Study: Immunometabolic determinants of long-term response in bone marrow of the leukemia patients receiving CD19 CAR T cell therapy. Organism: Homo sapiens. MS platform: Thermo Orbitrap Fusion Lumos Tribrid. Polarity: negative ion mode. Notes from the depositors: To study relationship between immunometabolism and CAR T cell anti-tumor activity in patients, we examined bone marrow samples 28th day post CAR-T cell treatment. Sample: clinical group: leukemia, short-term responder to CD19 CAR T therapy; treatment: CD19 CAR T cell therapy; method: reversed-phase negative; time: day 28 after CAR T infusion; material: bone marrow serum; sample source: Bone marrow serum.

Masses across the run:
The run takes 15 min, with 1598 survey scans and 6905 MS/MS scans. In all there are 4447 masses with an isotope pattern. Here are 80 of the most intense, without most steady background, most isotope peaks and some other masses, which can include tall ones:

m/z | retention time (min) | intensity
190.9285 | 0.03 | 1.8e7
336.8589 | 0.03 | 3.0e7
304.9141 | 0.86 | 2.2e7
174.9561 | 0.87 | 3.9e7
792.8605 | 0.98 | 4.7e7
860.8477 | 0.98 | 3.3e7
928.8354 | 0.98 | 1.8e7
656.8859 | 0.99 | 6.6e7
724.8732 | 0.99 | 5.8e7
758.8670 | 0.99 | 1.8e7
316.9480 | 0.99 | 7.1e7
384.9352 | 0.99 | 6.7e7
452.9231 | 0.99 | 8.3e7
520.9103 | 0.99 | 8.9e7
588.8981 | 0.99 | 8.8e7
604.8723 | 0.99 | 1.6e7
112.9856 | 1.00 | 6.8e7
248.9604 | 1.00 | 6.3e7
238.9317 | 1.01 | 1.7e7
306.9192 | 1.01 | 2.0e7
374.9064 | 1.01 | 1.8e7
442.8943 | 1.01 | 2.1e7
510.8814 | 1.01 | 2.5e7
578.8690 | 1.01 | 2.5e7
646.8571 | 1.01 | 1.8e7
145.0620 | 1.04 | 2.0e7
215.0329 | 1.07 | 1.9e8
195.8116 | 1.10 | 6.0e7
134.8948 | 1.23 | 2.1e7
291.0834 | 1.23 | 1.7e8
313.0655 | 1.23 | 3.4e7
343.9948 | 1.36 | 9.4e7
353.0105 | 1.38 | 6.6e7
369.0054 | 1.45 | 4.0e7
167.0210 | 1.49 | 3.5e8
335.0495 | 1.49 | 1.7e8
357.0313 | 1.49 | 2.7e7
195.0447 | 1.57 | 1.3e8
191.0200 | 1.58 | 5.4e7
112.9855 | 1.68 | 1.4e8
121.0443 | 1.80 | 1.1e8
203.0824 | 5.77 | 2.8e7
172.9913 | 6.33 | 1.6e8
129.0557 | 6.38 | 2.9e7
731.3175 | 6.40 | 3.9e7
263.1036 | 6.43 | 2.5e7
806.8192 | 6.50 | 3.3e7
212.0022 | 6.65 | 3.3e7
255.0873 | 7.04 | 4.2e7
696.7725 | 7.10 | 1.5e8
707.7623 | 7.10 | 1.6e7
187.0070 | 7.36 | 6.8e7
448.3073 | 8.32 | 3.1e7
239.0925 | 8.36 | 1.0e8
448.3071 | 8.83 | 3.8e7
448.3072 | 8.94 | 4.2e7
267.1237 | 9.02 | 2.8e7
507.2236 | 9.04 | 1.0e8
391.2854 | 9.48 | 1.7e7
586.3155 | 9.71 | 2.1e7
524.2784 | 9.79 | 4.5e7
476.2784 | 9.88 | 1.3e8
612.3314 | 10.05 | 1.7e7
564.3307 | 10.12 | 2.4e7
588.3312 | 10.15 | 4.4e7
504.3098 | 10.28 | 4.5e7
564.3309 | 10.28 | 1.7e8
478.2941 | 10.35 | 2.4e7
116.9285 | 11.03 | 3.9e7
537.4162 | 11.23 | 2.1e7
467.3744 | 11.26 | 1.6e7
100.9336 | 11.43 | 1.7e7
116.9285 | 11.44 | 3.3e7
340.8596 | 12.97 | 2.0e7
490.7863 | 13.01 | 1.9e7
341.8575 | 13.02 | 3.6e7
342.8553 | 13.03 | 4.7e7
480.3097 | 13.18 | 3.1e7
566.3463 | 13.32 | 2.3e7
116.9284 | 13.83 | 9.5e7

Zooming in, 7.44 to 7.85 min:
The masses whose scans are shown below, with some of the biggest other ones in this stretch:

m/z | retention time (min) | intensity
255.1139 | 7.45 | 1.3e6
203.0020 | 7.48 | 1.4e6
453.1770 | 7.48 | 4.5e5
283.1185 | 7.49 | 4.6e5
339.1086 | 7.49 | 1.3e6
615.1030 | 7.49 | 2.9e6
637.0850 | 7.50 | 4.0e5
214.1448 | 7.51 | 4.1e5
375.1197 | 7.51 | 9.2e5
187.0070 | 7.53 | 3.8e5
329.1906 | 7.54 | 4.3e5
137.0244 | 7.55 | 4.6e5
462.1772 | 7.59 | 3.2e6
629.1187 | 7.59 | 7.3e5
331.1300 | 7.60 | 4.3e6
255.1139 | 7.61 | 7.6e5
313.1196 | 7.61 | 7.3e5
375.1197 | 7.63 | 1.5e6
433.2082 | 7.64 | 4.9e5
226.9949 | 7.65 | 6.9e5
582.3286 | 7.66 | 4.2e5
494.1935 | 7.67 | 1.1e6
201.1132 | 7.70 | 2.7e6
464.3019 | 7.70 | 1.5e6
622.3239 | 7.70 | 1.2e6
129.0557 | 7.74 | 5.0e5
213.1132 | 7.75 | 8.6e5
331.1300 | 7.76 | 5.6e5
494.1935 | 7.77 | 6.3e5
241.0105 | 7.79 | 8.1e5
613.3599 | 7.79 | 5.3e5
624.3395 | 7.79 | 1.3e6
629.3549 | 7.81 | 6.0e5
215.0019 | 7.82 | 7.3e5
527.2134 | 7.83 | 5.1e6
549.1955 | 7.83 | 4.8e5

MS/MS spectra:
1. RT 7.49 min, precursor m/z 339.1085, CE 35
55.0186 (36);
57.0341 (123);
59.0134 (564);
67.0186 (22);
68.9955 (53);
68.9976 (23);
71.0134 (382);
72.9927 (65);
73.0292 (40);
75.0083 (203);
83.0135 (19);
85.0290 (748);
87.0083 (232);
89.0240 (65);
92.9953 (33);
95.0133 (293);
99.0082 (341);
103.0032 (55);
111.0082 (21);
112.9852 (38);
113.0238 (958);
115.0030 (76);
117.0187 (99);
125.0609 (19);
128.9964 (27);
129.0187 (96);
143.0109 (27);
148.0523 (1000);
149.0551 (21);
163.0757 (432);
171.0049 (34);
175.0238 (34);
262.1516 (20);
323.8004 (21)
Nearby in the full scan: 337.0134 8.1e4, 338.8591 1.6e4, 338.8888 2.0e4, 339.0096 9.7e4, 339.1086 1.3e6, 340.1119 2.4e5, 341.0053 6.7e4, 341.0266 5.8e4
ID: C16H19O8-; most likely C16H20O8 as [M-H]-. No structure assigned. Confidence 0.97. Likely class: Organooxygen compounds.
Fragment ions:
- m/z 57.0341 C3H5O-
- m/z 59.0134 C2H3O2-
- m/z 71.0134 C3H3O2-
- m/z 72.9927 C2HO3-
- m/z 73.0292 C3H5O2-
- m/z 75.0083 C2H3O3-
- m/z 85.0290 C4H5O2-
- m/z 87.0083 C3H3O3-
- m/z 89.0240 C3H5O3-
- m/z 95.0133 C5H3O2-
- m/z 99.0082 C4H3O3-
- m/z 103.0032 C3H3O4-
- m/z 113.0238 C5H5O3-
- m/z 115.0030 C4H3O4-
- m/z 117.0187 C4H5O4-
- m/z 129.0187 C5H5O4-
- m/z 148.0523 C9H8O2-•
- m/z 163.0757 C10H11O2-

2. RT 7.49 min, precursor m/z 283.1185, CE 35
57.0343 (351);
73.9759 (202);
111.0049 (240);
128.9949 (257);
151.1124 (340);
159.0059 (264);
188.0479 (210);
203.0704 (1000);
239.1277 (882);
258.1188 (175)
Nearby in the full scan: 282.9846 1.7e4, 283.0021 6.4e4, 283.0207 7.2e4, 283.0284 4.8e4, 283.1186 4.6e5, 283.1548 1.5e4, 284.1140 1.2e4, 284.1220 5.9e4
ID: Tentative composition C14H19O6-. Confidence 0.70.
Fragment ions:
- m/z 57.0343 C3H5O-
- m/z 151.1124 C10H15O-
- m/z 203.0704 C12H11O3-
- m/z 239.1277 C13H19O4- loss of CO2

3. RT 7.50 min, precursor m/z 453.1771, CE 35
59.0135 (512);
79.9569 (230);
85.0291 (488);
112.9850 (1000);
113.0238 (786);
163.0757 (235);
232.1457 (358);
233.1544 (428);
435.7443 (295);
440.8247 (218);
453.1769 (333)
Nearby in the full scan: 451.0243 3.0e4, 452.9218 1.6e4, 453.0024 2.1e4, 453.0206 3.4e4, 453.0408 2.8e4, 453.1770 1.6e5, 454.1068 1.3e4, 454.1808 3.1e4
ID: Tentative composition C22H29O10-. Confidence 0.74.
Fragment ions:
- m/z 59.0135 C2H3O2-
- m/z 85.0291 C4H5O2-
- m/z 113.0238 C5H5O3-
- m/z 163.0757 C10H11O2-
- m/z 232.1457 C15H20O2-•
- m/z 233.1544 C15H21O2-
- m/z 453.1769 precursor

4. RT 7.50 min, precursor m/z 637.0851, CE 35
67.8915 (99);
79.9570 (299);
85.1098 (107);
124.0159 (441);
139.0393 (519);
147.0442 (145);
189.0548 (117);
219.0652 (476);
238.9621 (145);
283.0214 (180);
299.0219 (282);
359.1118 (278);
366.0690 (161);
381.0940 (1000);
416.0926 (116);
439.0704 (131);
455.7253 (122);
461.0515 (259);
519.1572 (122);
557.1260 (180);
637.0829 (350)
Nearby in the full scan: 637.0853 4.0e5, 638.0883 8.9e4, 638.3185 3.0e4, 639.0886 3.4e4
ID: Neutral losses: SO3 to 557.1260, C6H8O6 to 461.0515.

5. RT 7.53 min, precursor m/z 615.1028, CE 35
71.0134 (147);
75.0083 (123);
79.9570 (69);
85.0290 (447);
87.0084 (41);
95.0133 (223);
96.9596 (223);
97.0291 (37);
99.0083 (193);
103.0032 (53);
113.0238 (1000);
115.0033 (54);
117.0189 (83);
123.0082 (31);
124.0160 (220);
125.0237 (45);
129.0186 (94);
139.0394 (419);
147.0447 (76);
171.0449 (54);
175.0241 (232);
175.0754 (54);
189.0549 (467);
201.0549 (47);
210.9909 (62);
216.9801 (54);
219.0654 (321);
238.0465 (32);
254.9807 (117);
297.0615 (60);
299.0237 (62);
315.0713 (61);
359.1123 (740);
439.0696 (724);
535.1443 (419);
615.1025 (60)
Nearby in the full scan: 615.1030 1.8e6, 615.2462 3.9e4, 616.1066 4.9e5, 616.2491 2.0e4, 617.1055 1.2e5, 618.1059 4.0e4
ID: Candidate ion formulas, none certain: C25H27O16S- 0.28.

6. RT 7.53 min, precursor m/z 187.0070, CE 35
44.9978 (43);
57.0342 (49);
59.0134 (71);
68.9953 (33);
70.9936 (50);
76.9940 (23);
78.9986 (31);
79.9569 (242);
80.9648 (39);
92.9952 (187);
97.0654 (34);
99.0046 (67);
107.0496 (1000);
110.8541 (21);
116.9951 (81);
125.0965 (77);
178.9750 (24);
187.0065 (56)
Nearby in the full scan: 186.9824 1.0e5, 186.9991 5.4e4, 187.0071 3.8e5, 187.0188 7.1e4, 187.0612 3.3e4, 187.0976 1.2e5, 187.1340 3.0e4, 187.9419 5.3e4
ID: [M-H]- of C7H8O4S, probably p-Cresol sulfate, Cc1ccc(OS(=O)(=O)O)cc1. This scan alone may not settle the call. Confidence 0.70. The spectrum may be mixed.
Possible structures for C7H8O4S [M-H]- (probability):
- 70% p-Cresol sulfate, Cc1ccc(OS(=O)(=O)O)cc1
- 7% o-cresol sulfate, Cc1ccccc1OS(=O)(=O)O
- 23% something else
Fragment ions:
- m/z 44.9978 CHO2-
- m/z 57.0342 C3H5O-
- m/z 59.0134 C2H3O2-
- m/z 107.0496 C7H7O- loss of SO3
- m/z 187.0065 precursor

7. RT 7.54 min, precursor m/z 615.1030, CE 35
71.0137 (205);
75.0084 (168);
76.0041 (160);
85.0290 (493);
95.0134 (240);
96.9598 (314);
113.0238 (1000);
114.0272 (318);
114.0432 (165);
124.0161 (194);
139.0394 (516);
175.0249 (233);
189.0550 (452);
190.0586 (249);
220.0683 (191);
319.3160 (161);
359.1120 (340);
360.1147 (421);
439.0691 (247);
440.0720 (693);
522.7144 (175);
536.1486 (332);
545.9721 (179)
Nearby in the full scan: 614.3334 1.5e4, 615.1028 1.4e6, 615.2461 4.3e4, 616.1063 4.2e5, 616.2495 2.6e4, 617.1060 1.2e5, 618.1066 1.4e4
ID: Neutral losses: C6H8O6 to 439.0691.

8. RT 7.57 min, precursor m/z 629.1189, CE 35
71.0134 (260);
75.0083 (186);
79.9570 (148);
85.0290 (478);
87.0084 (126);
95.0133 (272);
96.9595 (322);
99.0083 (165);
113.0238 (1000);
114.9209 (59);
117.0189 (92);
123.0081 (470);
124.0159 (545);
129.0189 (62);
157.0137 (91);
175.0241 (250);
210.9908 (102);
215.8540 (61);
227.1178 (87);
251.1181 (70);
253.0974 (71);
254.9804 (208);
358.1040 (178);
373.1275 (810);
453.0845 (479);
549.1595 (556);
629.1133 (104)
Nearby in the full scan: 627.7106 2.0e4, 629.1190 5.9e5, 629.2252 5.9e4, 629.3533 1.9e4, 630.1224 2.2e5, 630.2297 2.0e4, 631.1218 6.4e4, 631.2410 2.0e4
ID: Candidate ion formulas, none certain: C26H29O16S- 0.28. Neutral losses: SO3 to 549.1595, C6H8O6 to 453.0845.

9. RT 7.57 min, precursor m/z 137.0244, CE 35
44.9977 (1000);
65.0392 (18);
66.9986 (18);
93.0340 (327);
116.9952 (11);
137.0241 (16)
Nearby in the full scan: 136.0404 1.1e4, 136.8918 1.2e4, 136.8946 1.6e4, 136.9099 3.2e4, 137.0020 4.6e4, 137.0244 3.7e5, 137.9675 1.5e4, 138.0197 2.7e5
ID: C7H5O3-; most likely C7H6O3 as [M-H]-. No structure assigned. Confidence 0.87.
Possible structures for C7H6O3 [M-H]- (probability):
- 28% Salicylic acid, O=C(O)c1ccccc1O
- 17% 4-oxocyclohexa-2,5-diene-1-carboxylic acid, O=C1C=CC(C(=O)O)C=C1
- 55% something else
Fragment ions:
- m/z 44.9977 CHO2- loss of C6H4O
- m/z 93.0340 C6H5O- loss of CO2
- m/z 137.0241 precursor

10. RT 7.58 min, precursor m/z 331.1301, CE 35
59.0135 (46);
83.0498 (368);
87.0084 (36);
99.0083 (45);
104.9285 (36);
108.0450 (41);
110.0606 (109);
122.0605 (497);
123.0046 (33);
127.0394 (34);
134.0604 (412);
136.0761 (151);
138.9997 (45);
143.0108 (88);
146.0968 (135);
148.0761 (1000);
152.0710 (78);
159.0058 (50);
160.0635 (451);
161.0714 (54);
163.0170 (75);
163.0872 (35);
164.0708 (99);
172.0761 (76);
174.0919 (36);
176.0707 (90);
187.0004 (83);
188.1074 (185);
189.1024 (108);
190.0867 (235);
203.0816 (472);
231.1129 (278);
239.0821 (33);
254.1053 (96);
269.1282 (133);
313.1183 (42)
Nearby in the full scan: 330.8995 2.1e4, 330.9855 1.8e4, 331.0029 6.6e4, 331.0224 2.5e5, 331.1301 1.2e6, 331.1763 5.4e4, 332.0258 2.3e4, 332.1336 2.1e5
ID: C17H19N2O5-; most likely C17H20N2O5 as [M-H]-. No structure assigned. Confidence 0.77.
Fragment ions:
- m/z 59.0135 C2H3O2-
- m/z 83.0498 C5H7O-
- m/z 99.0083 C4H3O3-
- m/z 108.0450 C6H6NO-
- m/z 110.0606 C6H8NO-
- m/z 122.0605 C7H8NO-
- m/z 134.0604 C8H8NO-
- m/z 136.0761 C8H10NO-
- m/z 146.0968 C10H12N-
- m/z 148.0761 C9H10NO-
- m/z 152.0710 C8H10NO2-
- m/z 160.0635 C9H8N2O-•
- m/z 161.0714 C9H9N2O-
- m/z 164.0708 C9H10NO2-
- m/z 172.0761 C11H10NO-
- m/z 176.0707 C10H10NO2-
- m/z 188.1074 C12H14NO-
- m/z 189.1024 C11H13N2O-
- m/z 190.0867 C11H12NO2-
- m/z 203.0816 C11H11N2O2-
- m/z 231.1129 C13H15N2O2-
- m/z 269.1282 C16H17N2O2- loss of CH2O3
- m/z 313.1183 C17H17N2O4- loss of H2O

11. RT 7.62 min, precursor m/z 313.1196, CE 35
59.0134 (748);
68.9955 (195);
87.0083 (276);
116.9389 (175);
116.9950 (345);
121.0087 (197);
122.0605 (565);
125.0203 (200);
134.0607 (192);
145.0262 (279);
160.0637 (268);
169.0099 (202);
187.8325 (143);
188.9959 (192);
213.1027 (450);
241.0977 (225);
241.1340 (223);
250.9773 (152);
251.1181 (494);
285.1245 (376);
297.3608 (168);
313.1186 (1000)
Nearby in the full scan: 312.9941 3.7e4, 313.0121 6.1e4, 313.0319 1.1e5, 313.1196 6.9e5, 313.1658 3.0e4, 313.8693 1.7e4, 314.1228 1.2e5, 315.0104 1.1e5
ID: C17H17N2O4-; most likely C17H18N2O4 as [M-H]-. No structure assigned. Confidence 0.90.
Possible structures for C17H18N2O4 [M-H]- (probability):
- 27% C=CC1=C(C)C(=O)NC1=Cc1[nH]c(C=O)c(CCC(=O)O)c1C
- 18% C=CC1=C(C)C(=Cc2[nH]c(C=O)c(CCC(=O)O)c2C)NC1=O
- 55% something else
Fragment ions:
- m/z 59.0134 C2H3O2-
- m/z 87.0083 C3H3O3-
- m/z 122.0605 C7H8NO-
- m/z 134.0607 C8H8NO-
- m/z 160.0637 C9H8N2O-•
- m/z 213.1027 C13H13N2O-
- m/z 241.0977 C14H13N2O2- loss of C3H4O2
- m/z 241.1340 C15H17N2O- loss of C2O3
- m/z 251.1181 C16H15N2O- loss of CH2O3
- m/z 313.1186 precursor

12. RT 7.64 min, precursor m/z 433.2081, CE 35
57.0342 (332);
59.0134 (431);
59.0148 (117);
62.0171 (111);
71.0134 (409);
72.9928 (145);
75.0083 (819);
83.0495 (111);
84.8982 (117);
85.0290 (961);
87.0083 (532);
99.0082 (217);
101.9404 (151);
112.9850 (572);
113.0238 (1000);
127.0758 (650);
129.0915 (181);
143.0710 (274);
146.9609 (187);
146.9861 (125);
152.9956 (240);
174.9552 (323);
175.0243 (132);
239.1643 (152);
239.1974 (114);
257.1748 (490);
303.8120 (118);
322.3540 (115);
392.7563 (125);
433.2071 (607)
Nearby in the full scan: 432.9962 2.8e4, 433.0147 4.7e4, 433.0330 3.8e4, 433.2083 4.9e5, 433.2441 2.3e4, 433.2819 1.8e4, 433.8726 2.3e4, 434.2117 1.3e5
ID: Tentative composition C20H33O10-. Confidence 0.83.
Fragment ions:
- m/z 57.0342 C3H5O-
- m/z 59.0134 C2H3O2-
- m/z 71.0134 C3H3O2-
- m/z 72.9928 C2HO3-
- m/z 75.0083 C2H3O3-
- m/z 83.0495 C5H7O-
- m/z 85.0290 C4H5O2-
- m/z 87.0083 C3H3O3-
- m/z 99.0082 C4H3O3-
- m/z 113.0238 C5H5O3-
- m/z 127.0758 C7H11O2-
- m/z 129.0915 C7H13O2-
- m/z 143.0710 C7H11O3-
- m/z 175.0243 C6H7O6-
- m/z 239.1643 C14H23O3-
- m/z 257.1748 C14H25O4-
- m/z 433.2071 precursor

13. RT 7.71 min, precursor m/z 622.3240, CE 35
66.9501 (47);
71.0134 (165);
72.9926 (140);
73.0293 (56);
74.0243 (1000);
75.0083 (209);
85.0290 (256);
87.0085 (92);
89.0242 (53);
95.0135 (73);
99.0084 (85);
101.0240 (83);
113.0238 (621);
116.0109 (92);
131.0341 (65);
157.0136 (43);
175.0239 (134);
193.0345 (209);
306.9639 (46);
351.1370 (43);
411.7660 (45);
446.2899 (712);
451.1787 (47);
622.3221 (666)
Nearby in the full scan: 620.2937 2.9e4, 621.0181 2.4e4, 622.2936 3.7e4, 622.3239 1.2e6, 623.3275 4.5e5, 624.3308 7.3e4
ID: C32H48NO11-; most likely C32H49NO11 as [M-H]-. No structure assigned. Confidence 0.96. Likely class: Steroids and steroid derivatives.
Fragment ions:
- m/z 71.0134 C3H3O2-
- m/z 72.9926 C2HO3-
- m/z 73.0293 C3H5O2-
- m/z 74.0243 C2H4NO2-
- m/z 75.0083 C2H3O3-
- m/z 85.0290 C4H5O2-
- m/z 87.0085 C3H3O3-
- m/z 89.0242 C3H5O3-
- m/z 95.0135 C5H3O2-
- m/z 99.0084 C4H3O3-
- m/z 101.0240 C4H5O3-
- m/z 113.0238 C5H5O3-
- m/z 131.0341 C5H7O4-
- m/z 157.0136 C6H5O5-
- m/z 175.0239 C6H7O6-
- m/z 193.0345 C6H9O7-
- m/z 446.2899 C26H40NO5-
- m/z 622.3221 precursor

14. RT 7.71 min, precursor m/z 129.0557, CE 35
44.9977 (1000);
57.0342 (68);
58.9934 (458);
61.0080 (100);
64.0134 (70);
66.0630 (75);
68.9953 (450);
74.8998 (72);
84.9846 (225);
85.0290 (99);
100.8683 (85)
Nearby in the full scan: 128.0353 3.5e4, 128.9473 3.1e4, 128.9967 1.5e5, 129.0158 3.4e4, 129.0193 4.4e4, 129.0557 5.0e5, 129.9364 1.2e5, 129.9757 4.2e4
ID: Composition C6H9O3-; not identified further. Much of the strong signal is not assigned to this ion.

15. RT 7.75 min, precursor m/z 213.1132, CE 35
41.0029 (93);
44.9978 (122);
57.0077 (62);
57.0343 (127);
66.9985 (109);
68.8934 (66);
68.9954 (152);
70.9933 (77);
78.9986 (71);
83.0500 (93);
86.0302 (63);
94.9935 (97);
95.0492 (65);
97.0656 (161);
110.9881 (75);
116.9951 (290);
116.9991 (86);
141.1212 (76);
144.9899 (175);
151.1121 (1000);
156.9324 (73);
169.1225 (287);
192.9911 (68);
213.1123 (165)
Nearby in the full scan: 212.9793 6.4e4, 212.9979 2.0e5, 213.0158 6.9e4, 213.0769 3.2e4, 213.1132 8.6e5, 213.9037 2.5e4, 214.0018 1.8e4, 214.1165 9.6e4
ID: C11H17O4-; most likely C11H18O4 as [M-H]-. No structure assigned. Confidence 0.96.
Fragment ions:
- m/z 41.0029 C2HO-
- m/z 44.9978 CHO2-
- m/z 57.0343 C3H5O-
- m/z 83.0500 C5H7O-
- m/z 95.0492 C6H7O-
- m/z 97.0656 C6H9O-
- m/z 151.1121 C10H15O- loss of CH2O3
- m/z 169.1225 C10H17O2- loss of CO2
- m/z 213.1123 precursor

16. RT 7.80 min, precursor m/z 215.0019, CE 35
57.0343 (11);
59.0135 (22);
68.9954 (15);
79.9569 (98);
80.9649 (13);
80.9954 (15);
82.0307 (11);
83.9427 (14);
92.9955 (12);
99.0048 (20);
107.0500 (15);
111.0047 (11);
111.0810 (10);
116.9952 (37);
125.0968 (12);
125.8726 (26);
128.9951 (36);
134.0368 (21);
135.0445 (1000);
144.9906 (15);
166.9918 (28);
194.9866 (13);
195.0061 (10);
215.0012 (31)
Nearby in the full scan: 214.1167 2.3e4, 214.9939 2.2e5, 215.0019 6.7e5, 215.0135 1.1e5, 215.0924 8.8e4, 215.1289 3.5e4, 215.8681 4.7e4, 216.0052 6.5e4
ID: C8H7O5S-; most likely C8H8O5S as [M-H]-. No structure assigned. Confidence 0.98.
Possible structures for C8H8O5S [M-H]- (probability):
- 13% (5-ethenyl-2-hydroxyphenyl)oxidanesulfonic acid, C=Cc1ccc(O)c(OS(=O)(=O)O)c1
- 4% (4-ethenyl-2-hydroxyphenyl) hydrogen sulfate, C=Cc1ccc(OS(=O)(=O)O)c(O)c1 (in silico)
- 83% something else
Fragment ions:
- m/z 135.0445 C8H7O2- loss of SO3
- m/z 215.0012 precursor

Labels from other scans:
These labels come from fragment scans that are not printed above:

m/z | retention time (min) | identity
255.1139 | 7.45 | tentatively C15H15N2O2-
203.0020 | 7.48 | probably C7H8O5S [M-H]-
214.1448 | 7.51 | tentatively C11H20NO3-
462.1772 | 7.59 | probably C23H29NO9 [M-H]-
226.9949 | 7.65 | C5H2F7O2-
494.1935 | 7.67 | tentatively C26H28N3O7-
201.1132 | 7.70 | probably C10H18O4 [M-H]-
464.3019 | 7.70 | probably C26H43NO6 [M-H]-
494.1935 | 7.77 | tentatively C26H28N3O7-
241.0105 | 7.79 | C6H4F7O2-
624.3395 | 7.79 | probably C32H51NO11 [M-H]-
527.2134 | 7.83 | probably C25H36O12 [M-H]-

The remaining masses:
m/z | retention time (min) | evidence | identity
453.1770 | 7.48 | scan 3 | tentatively C22H29O10-
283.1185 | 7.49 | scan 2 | tentatively C14H19O6-
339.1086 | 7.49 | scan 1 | probably C16H20O8 [M-H]-
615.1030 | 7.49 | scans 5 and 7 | unknown
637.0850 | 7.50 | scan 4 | unknown
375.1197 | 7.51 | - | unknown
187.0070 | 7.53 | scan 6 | likely p-Cresol sulfate, C7H8O4S [M-H]- (the spectrum may be mixed)
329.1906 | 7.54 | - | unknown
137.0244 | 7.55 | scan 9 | probably C7H6O3 [M-H]-
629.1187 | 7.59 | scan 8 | unknown
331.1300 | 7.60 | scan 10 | probably C17H20N2O5 [M-H]-
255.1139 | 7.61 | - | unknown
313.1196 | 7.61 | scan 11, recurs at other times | probably C17H18N2O4 [M-H]- (perhaps background, or a peak's tail)
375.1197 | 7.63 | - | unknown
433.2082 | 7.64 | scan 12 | tentatively C20H33O10-
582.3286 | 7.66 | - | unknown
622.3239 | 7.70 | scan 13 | probably C32H49NO11 [M-H]-
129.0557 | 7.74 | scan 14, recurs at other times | probably C6H9O3- (the spectrum may be mixed) (perhaps background, or a peak's tail)
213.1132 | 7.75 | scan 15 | probably C11H18O4 [M-H]-
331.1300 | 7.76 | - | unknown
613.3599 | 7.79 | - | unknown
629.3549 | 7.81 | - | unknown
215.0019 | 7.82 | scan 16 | probably C8H8O5S [M-H]-
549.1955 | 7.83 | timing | probably [M+Na-2H]- of the molecule that gives 527.2134 (C25H36O12)

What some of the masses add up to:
- At 7.83 min, 2 masses probably come from one molecule, C25H36O12: 527.2134 [M-H]- and 549.1955 [M+Na-2H]-.